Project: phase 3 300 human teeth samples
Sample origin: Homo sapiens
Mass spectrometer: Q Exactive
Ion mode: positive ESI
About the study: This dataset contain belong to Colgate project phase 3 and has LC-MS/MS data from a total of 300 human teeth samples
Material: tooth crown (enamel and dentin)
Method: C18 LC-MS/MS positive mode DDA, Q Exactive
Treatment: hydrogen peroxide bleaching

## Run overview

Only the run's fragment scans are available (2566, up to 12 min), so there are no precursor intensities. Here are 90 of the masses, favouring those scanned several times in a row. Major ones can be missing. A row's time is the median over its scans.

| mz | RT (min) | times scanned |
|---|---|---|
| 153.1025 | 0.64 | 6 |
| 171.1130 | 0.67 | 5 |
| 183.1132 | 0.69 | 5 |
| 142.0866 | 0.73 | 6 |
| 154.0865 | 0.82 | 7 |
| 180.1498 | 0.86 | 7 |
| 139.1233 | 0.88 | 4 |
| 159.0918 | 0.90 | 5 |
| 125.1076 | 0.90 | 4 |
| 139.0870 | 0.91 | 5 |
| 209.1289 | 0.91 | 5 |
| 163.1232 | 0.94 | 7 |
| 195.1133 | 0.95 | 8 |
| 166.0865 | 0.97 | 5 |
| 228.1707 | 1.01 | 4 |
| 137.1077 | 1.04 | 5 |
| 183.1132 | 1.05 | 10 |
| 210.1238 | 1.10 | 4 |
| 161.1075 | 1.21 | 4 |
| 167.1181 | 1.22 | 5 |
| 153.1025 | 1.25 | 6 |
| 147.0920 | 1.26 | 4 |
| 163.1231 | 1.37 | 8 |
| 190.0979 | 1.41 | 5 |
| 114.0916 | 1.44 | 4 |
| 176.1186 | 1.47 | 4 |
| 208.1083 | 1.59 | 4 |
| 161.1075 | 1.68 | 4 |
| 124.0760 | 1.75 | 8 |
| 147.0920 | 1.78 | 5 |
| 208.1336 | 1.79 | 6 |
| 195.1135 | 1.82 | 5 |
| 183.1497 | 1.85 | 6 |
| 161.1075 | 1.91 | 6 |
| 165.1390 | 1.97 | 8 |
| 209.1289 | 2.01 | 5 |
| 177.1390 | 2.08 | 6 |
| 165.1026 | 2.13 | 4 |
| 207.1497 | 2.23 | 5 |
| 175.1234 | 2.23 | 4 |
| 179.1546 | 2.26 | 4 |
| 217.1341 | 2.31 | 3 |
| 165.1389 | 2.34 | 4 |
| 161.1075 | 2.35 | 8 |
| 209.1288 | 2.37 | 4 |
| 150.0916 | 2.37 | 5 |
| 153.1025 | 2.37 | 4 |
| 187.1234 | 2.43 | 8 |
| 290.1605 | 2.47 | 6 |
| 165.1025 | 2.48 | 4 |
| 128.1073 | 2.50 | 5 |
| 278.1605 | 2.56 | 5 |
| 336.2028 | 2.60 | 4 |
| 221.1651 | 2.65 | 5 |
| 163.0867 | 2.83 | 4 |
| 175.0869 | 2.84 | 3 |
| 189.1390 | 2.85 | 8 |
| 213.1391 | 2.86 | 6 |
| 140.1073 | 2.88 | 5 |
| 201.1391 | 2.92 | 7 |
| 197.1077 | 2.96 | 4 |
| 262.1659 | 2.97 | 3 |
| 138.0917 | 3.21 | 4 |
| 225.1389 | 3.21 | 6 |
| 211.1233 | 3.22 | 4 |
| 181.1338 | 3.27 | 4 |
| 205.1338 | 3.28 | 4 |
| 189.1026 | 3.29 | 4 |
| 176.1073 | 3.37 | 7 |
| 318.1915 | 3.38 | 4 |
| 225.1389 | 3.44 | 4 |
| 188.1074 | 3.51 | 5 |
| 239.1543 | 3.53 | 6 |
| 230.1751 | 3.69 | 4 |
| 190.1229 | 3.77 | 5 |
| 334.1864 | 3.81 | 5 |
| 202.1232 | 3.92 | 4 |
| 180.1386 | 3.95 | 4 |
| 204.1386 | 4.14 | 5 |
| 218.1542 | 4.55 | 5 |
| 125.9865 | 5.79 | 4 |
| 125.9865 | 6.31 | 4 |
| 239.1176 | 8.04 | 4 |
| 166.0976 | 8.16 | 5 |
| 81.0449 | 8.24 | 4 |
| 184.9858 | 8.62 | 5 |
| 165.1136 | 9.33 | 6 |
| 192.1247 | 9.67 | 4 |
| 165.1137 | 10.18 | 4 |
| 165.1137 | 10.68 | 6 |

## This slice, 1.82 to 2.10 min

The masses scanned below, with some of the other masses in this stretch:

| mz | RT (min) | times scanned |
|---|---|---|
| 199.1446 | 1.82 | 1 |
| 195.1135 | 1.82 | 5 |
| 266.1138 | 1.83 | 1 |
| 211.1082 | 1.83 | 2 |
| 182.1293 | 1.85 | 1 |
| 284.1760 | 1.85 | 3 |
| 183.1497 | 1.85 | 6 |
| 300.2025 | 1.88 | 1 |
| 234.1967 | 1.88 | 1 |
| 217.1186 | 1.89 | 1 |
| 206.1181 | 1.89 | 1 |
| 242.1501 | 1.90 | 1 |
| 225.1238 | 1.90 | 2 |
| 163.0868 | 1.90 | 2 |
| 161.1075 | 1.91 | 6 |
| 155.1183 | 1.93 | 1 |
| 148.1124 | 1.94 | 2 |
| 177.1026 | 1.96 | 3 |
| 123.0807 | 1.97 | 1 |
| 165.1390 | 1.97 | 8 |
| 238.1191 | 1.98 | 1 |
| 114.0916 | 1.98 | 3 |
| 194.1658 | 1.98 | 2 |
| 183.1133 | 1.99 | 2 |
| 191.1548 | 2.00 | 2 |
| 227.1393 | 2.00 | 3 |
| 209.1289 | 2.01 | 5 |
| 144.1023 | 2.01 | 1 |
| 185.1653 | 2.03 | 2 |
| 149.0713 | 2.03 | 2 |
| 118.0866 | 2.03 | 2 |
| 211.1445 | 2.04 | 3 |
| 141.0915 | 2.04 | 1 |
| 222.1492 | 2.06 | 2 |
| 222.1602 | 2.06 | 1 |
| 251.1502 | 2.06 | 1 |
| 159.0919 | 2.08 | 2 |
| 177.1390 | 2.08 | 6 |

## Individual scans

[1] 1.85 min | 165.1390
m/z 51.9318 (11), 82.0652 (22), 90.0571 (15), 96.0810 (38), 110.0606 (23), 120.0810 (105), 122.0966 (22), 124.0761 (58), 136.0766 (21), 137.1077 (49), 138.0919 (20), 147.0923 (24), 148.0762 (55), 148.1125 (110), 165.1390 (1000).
Ion formula probably C10H17N2+.
Fragment ions:
- m/z 82.0652 C5H8N+ loss of C5H9N
- m/z 96.0810 C6H10N+ loss of C4H7N
- m/z 120.0810 C8H10N+ loss of C2H7N
- m/z 122.0966 C8H12N+ loss of C2H5N
- m/z 137.1077 C8H13N2+ loss of C2H4
- m/z 148.1125 C10H14N+ loss of NH3
- m/z 165.1390 C10H17N2+ precursor

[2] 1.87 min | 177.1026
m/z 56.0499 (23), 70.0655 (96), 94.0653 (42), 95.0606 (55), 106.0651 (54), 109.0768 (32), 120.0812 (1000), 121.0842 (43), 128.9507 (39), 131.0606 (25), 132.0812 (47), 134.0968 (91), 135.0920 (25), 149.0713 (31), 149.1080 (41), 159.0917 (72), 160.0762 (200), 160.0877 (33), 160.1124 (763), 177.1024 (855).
The ion is C10H13N2O+.
Fragment ions:
- m/z 70.0655 C4H8N+
- m/z 94.0653 C6H8N+ loss of C4H5NO
- m/z 95.0606 C5H7N2+ loss of C5H6O
- m/z 106.0651 C7H8N+ loss of C3H5NO
- m/z 120.0812 C8H10N+ loss of C2H3NO
- m/z 132.0812 C9H10N+ loss of CH3NO
- m/z 134.0968 C9H12N+ loss of HNCO
- m/z 149.1080 C9H13N2+ loss of CO
- m/z 159.0917 C10H11N2+ loss of H2O
- m/z 160.0762 C10H10NO+ loss of NH3
- m/z 177.1024 C10H13N2O+ precursor

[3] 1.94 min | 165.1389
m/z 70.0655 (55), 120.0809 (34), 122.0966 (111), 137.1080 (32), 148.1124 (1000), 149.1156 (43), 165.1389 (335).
The ion is C10H17N2+.
Fragment ions:
- m/z 70.0655 C4H8N+ loss of C6H9N
- m/z 122.0966 C8H12N+ loss of C2H5N
- m/z 148.1124 C10H14N+ loss of NH3
- m/z 165.1389 C10H17N2+ precursor

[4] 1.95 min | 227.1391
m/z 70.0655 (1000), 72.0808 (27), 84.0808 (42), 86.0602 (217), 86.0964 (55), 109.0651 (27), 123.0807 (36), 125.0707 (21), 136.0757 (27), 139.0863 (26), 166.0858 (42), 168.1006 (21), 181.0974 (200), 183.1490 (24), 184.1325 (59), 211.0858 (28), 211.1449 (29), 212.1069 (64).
C11H19N2O3+; most likely C11H18N2O3 as [M+H]+. No structure assigned.
Fragment ions:
- m/z 70.0655 C4H8N+
- m/z 84.0808 C5H10N+
- m/z 86.0602 C4H8NO+
- m/z 86.0964 C5H12N+
- m/z 166.0858 C9H12NO2+ loss of C2H7NO
- m/z 181.0974 C9H13N2O2+ loss of C2H6O

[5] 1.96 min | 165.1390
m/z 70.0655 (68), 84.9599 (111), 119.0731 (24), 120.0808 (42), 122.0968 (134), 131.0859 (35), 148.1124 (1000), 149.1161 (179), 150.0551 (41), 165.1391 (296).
The ion is C10H17N2+.
Fragment ions:
- m/z 70.0655 C4H8N+ loss of C6H9N
- m/z 120.0808 C8H10N+ loss of C2H7N
- m/z 122.0968 C8H12N+ loss of C2H5N
- m/z 148.1124 C10H14N+ loss of NH3
- m/z 165.1391 C10H17N2+ precursor

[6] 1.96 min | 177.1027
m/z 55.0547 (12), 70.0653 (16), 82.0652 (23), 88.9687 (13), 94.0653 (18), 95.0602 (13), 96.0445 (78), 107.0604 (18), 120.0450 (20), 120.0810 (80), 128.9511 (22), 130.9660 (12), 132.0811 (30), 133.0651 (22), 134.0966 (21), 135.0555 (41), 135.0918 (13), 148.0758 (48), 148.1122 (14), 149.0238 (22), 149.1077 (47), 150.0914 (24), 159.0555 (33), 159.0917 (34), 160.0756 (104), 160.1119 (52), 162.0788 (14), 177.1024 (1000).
The ion is C10H13N2O+.
Fragment ions:
- m/z 55.0547 C4H7+
- m/z 70.0653 C4H8N+
- m/z 82.0652 C5H8N+ loss of C5H5NO
- m/z 94.0653 C6H8N+ loss of C4H5NO
- m/z 95.0602 C5H7N2+ loss of C5H6O
- m/z 96.0445 C5H6NO+ loss of C5H7N
- m/z 107.0604 C6H7N2+ loss of C4H6O
- m/z 120.0450 C7H6NO+ loss of C3H7N
- m/z 120.0810 C8H10N+ loss of C2H3NO
- m/z 132.0811 C9H10N+ loss of CH3NO
- m/z 133.0651 C9H9O+ loss of CH4N2
- m/z 134.0966 C9H12N+ loss of HNCO
- m/z 135.0555 C7H7N2O+ loss of C3H6
- m/z 135.0918 C8H11N2+ loss of C2H2O
- m/z 148.0758 C9H10NO+ loss of CH3N
- m/z 149.1077 C9H13N2+ loss of CO
- m/z 150.0914 C9H12NO+ loss of HCN
- m/z 159.0917 C10H11N2+ loss of H2O
- m/z 160.0756 C10H10NO+ loss of NH3
- m/z 177.1024 C10H13N2O+ precursor

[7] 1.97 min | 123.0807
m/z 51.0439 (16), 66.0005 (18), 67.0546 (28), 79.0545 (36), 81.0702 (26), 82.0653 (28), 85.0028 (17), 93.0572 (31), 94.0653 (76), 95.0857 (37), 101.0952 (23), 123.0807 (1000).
The ion is C8H11O+. This scan alone may not settle the call.

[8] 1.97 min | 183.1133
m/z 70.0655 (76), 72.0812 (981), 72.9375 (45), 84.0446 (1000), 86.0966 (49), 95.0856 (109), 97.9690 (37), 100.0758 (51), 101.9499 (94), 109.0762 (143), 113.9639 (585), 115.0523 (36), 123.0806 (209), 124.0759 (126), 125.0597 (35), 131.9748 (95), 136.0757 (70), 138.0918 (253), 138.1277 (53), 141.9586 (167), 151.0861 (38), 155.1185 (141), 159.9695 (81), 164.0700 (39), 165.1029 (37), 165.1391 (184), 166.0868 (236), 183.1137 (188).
Ion formula probably C9H15N2O2+. This scan alone may not settle the call.
Fragment ions:
- m/z 70.0655 C4H8N+
- m/z 72.0812 C4H10N+
- m/z 84.0446 C4H6NO+ loss of C5H9NO
- m/z 86.0966 C5H12N+ loss of C4H3NO2
- m/z 95.0856 C7H11+ loss of C2H4N2O2
- m/z 100.0758 C5H10NO+ loss of C4H5NO
- m/z 109.0762 C6H9N2+ loss of C3H6O2
- m/z 123.0806 C8H11O+ loss of CH4N2O
- m/z 124.0759 C7H10NO+ loss of C2H5NO
- m/z 136.0757 C8H10NO+ loss of CH5NO
- m/z 138.0918 C8H12NO+ loss of CH3NO
- m/z 155.1185 C8H15N2O+ loss of CO
- m/z 166.0868 C9H12NO2+ loss of NH3
- m/z 183.1137 C9H15N2O2+ precursor

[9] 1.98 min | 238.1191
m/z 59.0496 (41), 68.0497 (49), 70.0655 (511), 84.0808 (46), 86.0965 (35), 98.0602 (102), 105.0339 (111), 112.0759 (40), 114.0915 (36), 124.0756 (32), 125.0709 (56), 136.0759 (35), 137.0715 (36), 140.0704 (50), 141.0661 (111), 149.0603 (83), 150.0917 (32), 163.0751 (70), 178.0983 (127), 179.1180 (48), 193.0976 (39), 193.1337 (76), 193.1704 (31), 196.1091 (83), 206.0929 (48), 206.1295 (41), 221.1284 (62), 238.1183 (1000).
The ion is C11H16N3O3+.
Fragment ions:
- m/z 59.0496 C3H7O+
- m/z 68.0497 C4H6N+
- m/z 70.0655 C4H8N+
- m/z 84.0808 C5H10N+
- m/z 86.0965 C5H12N+
- m/z 98.0602 C5H8NO+
- m/z 105.0339 C7H5O+
- m/z 112.0759 C6H10NO+
- m/z 114.0915 C6H12NO+
- m/z 124.0756 C7H10NO+
- m/z 125.0709 C6H9N2O+
- m/z 136.0759 C8H10NO+
- m/z 137.0715 C7H9N2O+
- m/z 140.0704 C7H10NO2+ loss of C4H6N2O
- m/z 141.0661 C6H9N2O2+ loss of C5H7NO
- m/z 149.0603 C9H9O2+ loss of C2H7N3O
- m/z 150.0917 C9H12NO+ loss of C2H4N2O2
- m/z 163.0751 C10H11O2+ loss of CH5N3O
- m/z 178.0983 C9H12N3O+ loss of C2H4O2
- m/z 179.1180 C10H15N2O+ loss of CHNO2
- m/z 193.0976 C10H13N2O2+ loss of CH3NO
- m/z 196.1091 C9H14N3O2+ loss of C2H2O
- m/z 206.0929 C10H12N3O2+ loss of CH4O
- m/z 238.1183 C11H16N3O3+ precursor

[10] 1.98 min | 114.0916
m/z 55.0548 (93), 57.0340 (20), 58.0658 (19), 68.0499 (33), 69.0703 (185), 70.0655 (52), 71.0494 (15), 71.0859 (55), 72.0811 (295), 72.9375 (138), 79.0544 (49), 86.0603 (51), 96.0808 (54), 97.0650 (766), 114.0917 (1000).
C6H12NO+; most likely C6H11NO as [M+H]+. No structure assigned.
Fragment ions:
- m/z 55.0548 C4H7+ loss of C2H5NO
- m/z 68.0499 C4H6N+ loss of C2H6O
- m/z 69.0703 C5H9+ loss of CH3NO
- m/z 70.0655 C4H8N+ loss of C2H4O
- m/z 71.0859 C5H11+ loss of HNCO
- m/z 72.0811 C4H10N+ loss of C2H2O
- m/z 79.0544 C6H7+ loss of H2O + NH3
- m/z 86.0603 C4H8NO+ loss of C2H4
- m/z 96.0808 C6H10N+ loss of H2O
- m/z 97.0650 C6H9O+ loss of NH3
- m/z 114.0917 C6H12NO+ precursor

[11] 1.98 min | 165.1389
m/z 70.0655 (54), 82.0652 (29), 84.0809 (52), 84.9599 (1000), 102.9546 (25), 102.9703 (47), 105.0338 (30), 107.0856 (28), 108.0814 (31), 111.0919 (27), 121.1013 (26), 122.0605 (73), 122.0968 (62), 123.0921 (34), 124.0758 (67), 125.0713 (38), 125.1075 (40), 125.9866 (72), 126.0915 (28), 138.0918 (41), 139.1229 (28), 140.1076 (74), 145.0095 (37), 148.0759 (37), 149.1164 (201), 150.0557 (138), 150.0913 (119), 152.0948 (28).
The ion is C10H17N2+. This scan alone may not settle the call. Much of the strong signal is not assigned to this ion.

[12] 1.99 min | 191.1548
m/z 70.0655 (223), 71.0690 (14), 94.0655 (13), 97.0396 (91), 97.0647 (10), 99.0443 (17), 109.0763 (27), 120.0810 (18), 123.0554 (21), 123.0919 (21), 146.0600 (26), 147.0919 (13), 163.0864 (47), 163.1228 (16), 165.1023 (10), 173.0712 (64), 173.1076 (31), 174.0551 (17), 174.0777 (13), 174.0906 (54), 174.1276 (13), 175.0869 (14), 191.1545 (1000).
Ion formula probably C12H19N2+. This scan alone may not settle the call.

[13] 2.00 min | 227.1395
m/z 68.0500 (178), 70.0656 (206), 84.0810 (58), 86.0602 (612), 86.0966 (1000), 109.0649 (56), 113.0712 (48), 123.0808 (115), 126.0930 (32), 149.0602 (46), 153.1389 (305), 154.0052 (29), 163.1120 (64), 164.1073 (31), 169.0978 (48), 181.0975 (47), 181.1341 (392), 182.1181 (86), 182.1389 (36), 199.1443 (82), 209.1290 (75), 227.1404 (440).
C11H19N2O3+; most likely C11H18N2O3 as [M+H]+. No structure assigned.
Structure candidates for C11H18N2O3 [M+H]+, most likely first:
- CC(C)CC1NC(=O)C2C(O)CCN2C1=O (27%)
- cyclo(L-Leu-L-4-Hyp), CC(C)CC1NC(=O)C2CC(O)CN2C1=O (12%)
- cyclo(2-Hydroxy-Pro-Leu), CC(C)CC1NC(=O)C2(O)CCCN2C1=O (9%)
- CCC(C)C1NC(=O)C2C(O)CCN2C1=O (6%)
- CC(C)CC1N=C(O)C2CCC(O)N2C1=O (6%)
- something else (40%)
Fragment ions:
- m/z 68.0500 C4H6N+
- m/z 70.0656 C4H8N+
- m/z 84.0810 C5H10N+
- m/z 86.0602 C4H8NO+
- m/z 86.0966 C5H12N+
- m/z 109.0649 C7H9O+
- m/z 113.0712 C5H9N2O+
- m/z 123.0808 C8H11O+
- m/z 149.0602 C9H9O2+
- m/z 153.1389 C9H17N2+ loss of C2H2O3
- m/z 169.0978 C8H13N2O2+ loss of C3H6O
- m/z 181.0975 C9H13N2O2+ loss of C2H6O
- m/z 181.1341 C10H17N2O+ loss of CH2O2
- m/z 182.1181 C10H16NO2+ loss of CH3NO
- m/z 199.1443 C10H19N2O2+ loss of CO
- m/z 209.1290 C11H17N2O2+ loss of H2O
- m/z 227.1404 C11H19N2O3+ precursor

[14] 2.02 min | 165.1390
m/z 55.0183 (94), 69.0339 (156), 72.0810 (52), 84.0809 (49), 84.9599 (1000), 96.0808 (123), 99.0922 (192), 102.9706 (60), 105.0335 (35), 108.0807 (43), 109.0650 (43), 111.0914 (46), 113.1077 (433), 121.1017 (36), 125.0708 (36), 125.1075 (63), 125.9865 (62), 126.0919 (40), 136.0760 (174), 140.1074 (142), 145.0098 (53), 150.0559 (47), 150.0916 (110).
The ion is C10H17N2+. This scan alone may not settle the call. Much of the strong signal is not assigned to this ion.

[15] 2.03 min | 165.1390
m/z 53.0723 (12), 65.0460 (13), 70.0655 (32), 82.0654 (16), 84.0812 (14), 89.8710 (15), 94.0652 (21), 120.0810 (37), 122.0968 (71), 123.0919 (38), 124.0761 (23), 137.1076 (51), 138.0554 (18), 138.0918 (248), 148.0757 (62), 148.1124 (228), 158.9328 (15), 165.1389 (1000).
The ion is C10H17N2+.
Fragment ions:
- m/z 70.0655 C4H8N+ loss of C6H9N
- m/z 82.0654 C5H8N+ loss of C5H9N
- m/z 84.0812 C5H10N+ loss of C5H7N
- m/z 94.0652 C6H8N+ loss of C4H9N
- m/z 120.0810 C8H10N+ loss of C2H7N
- m/z 122.0968 C8H12N+ loss of C2H5N
- m/z 123.0919 C7H11N2+ loss of C3H6
- m/z 137.1076 C8H13N2+ loss of C2H4
- m/z 148.1124 C10H14N+ loss of NH3
- m/z 165.1389 C10H17N2+ precursor

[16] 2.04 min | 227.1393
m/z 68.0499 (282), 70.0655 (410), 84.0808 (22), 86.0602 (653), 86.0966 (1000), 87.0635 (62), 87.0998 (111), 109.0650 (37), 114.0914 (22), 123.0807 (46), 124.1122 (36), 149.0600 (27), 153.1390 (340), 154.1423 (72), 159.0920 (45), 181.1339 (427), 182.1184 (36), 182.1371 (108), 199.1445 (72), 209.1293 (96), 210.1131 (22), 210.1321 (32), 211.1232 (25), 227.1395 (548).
C11H19N2O3+; most likely C11H18N2O3 as [M+H]+. No structure assigned.
Structure candidates for C11H18N2O3 [M+H]+, most likely first:
- CC(C)CC1NC(=O)C2C(O)CCN2C1=O (29%)
- CC(C)CC1N=C(O)C2CCC(O)N2C1=O (15%)
- cyclo(L-Leu-L-4-Hyp), CC(C)CC1NC(=O)C2CC(O)CN2C1=O (14%)
- CCC(C)C1NC(=O)C2C(O)CCN2C1=O (5%)
- cyclo(2-Hydroxy-Pro-Leu), CC(C)CC1NC(=O)C2(O)CCCN2C1=O (5%)
- something else (32%)
Fragment ions:
- m/z 68.0499 C4H6N+
- m/z 70.0655 C4H8N+
- m/z 86.0602 C4H8NO+
- m/z 86.0966 C5H12N+
- m/z 123.0807 C8H11O+
- m/z 153.1390 C9H17N2+ loss of C2H2O3
- m/z 159.0920 C10H11N2+
- m/z 181.1339 C10H17N2O+ loss of CH2O2
- m/z 199.1445 C10H19N2O2+ loss of CO
- m/z 209.1293 C11H17N2O2+ loss of H2O
- m/z 227.1395 C11H19N2O3+ precursor

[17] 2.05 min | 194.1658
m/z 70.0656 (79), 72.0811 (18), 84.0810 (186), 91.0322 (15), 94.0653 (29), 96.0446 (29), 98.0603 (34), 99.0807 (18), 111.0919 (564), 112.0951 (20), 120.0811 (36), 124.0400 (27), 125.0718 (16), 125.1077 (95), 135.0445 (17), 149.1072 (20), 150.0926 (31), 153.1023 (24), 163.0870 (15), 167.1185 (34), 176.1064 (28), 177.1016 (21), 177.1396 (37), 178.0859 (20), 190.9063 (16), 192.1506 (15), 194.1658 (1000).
Ion formula probably C11H20N3+.
Fragment ions:
- m/z 70.0656 C4H8N+
- m/z 84.0810 C5H10N+
- m/z 94.0653 C6H8N+
- m/z 111.0919 C6H11N2+ loss of C5H9N
- m/z 120.0811 C8H10N+ loss of C3H10N2
- m/z 125.1077 C7H13N2+ loss of C4H7N
- m/z 177.1396 C11H17N2+ loss of NH3
- m/z 194.1658 C11H20N3+ precursor

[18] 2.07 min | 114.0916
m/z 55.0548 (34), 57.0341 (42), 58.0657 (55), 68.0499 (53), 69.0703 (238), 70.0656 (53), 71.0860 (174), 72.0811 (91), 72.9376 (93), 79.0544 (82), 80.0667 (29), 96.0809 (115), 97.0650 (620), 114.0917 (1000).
The ion is C6H12NO+.
Fragment ions:
- m/z 55.0548 C4H7+ loss of C2H5NO
- m/z 57.0341 C3H5O+ loss of C3H7N
- m/z 58.0657 C3H8N+ loss of C3H4O
- m/z 68.0499 C4H6N+ loss of C2H6O
- m/z 69.0703 C5H9+ loss of CH3NO
- m/z 70.0656 C4H8N+ loss of C2H4O
- m/z 71.0860 C5H11+ loss of HNCO
- m/z 72.0811 C4H10N+ loss of C2H2O
- m/z 79.0544 C6H7+ loss of H2O + NH3
- m/z 96.0809 C6H10N+ loss of H2O
- m/z 97.0650 C6H9O+ loss of NH3
- m/z 114.0917 C6H12NO+ precursor

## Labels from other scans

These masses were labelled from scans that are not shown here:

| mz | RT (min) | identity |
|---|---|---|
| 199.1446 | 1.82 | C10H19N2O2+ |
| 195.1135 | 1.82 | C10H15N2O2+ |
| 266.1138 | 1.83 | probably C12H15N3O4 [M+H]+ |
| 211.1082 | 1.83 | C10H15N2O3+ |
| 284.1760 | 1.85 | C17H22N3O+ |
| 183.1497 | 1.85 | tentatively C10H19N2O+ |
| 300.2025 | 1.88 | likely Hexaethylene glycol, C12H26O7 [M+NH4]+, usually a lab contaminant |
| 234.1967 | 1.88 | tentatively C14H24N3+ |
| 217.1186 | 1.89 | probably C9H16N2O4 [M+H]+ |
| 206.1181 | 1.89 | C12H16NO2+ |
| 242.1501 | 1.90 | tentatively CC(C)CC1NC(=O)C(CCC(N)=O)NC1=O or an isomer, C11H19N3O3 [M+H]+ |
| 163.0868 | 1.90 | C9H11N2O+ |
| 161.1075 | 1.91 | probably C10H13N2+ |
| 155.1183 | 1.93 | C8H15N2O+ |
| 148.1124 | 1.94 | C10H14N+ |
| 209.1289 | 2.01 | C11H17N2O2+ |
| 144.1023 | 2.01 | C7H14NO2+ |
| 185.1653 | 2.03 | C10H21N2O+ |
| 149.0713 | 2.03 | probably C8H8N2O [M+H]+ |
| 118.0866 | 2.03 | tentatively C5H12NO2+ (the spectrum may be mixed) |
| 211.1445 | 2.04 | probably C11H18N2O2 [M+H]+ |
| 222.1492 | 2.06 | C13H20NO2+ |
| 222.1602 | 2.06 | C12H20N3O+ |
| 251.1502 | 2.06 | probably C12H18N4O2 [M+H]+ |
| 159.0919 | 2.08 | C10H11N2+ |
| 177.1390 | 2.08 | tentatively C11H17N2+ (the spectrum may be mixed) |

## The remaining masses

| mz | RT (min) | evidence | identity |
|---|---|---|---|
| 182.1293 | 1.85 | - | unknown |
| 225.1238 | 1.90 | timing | probably [M+H-NH3]+ of the molecule that gives 242.1501 (tentatively CC(C)CC1NC(=O)C(CCC(N)=O)NC1=O or an isomer) |
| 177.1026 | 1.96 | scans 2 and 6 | C10H13N2O+ |
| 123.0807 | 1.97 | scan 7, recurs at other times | probably C8H11O+ (perhaps background, or a peak's tail) |
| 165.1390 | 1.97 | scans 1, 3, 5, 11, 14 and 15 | tentatively C10H17N2+ |
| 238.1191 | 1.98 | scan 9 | C11H16N3O3+ |
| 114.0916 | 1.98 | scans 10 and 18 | probably C6H11NO [M+H]+ |
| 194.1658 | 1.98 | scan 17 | tentatively C11H20N3+ |
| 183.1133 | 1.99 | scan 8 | tentatively C9H15N2O2+ |
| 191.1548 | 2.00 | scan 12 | tentatively C12H19N2+ |
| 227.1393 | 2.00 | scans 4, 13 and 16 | probably C11H18N2O3 [M+H]+ |
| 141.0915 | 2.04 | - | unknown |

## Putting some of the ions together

- At 1.90 min, 2 masses probably come from one molecule, tentatively CC(C)CC1NC(=O)C(CCC(N)=O)NC1=O or an isomer (C11H19N3O3): 242.1501 [M+H]+ and 225.1238 [M+H-NH3]+.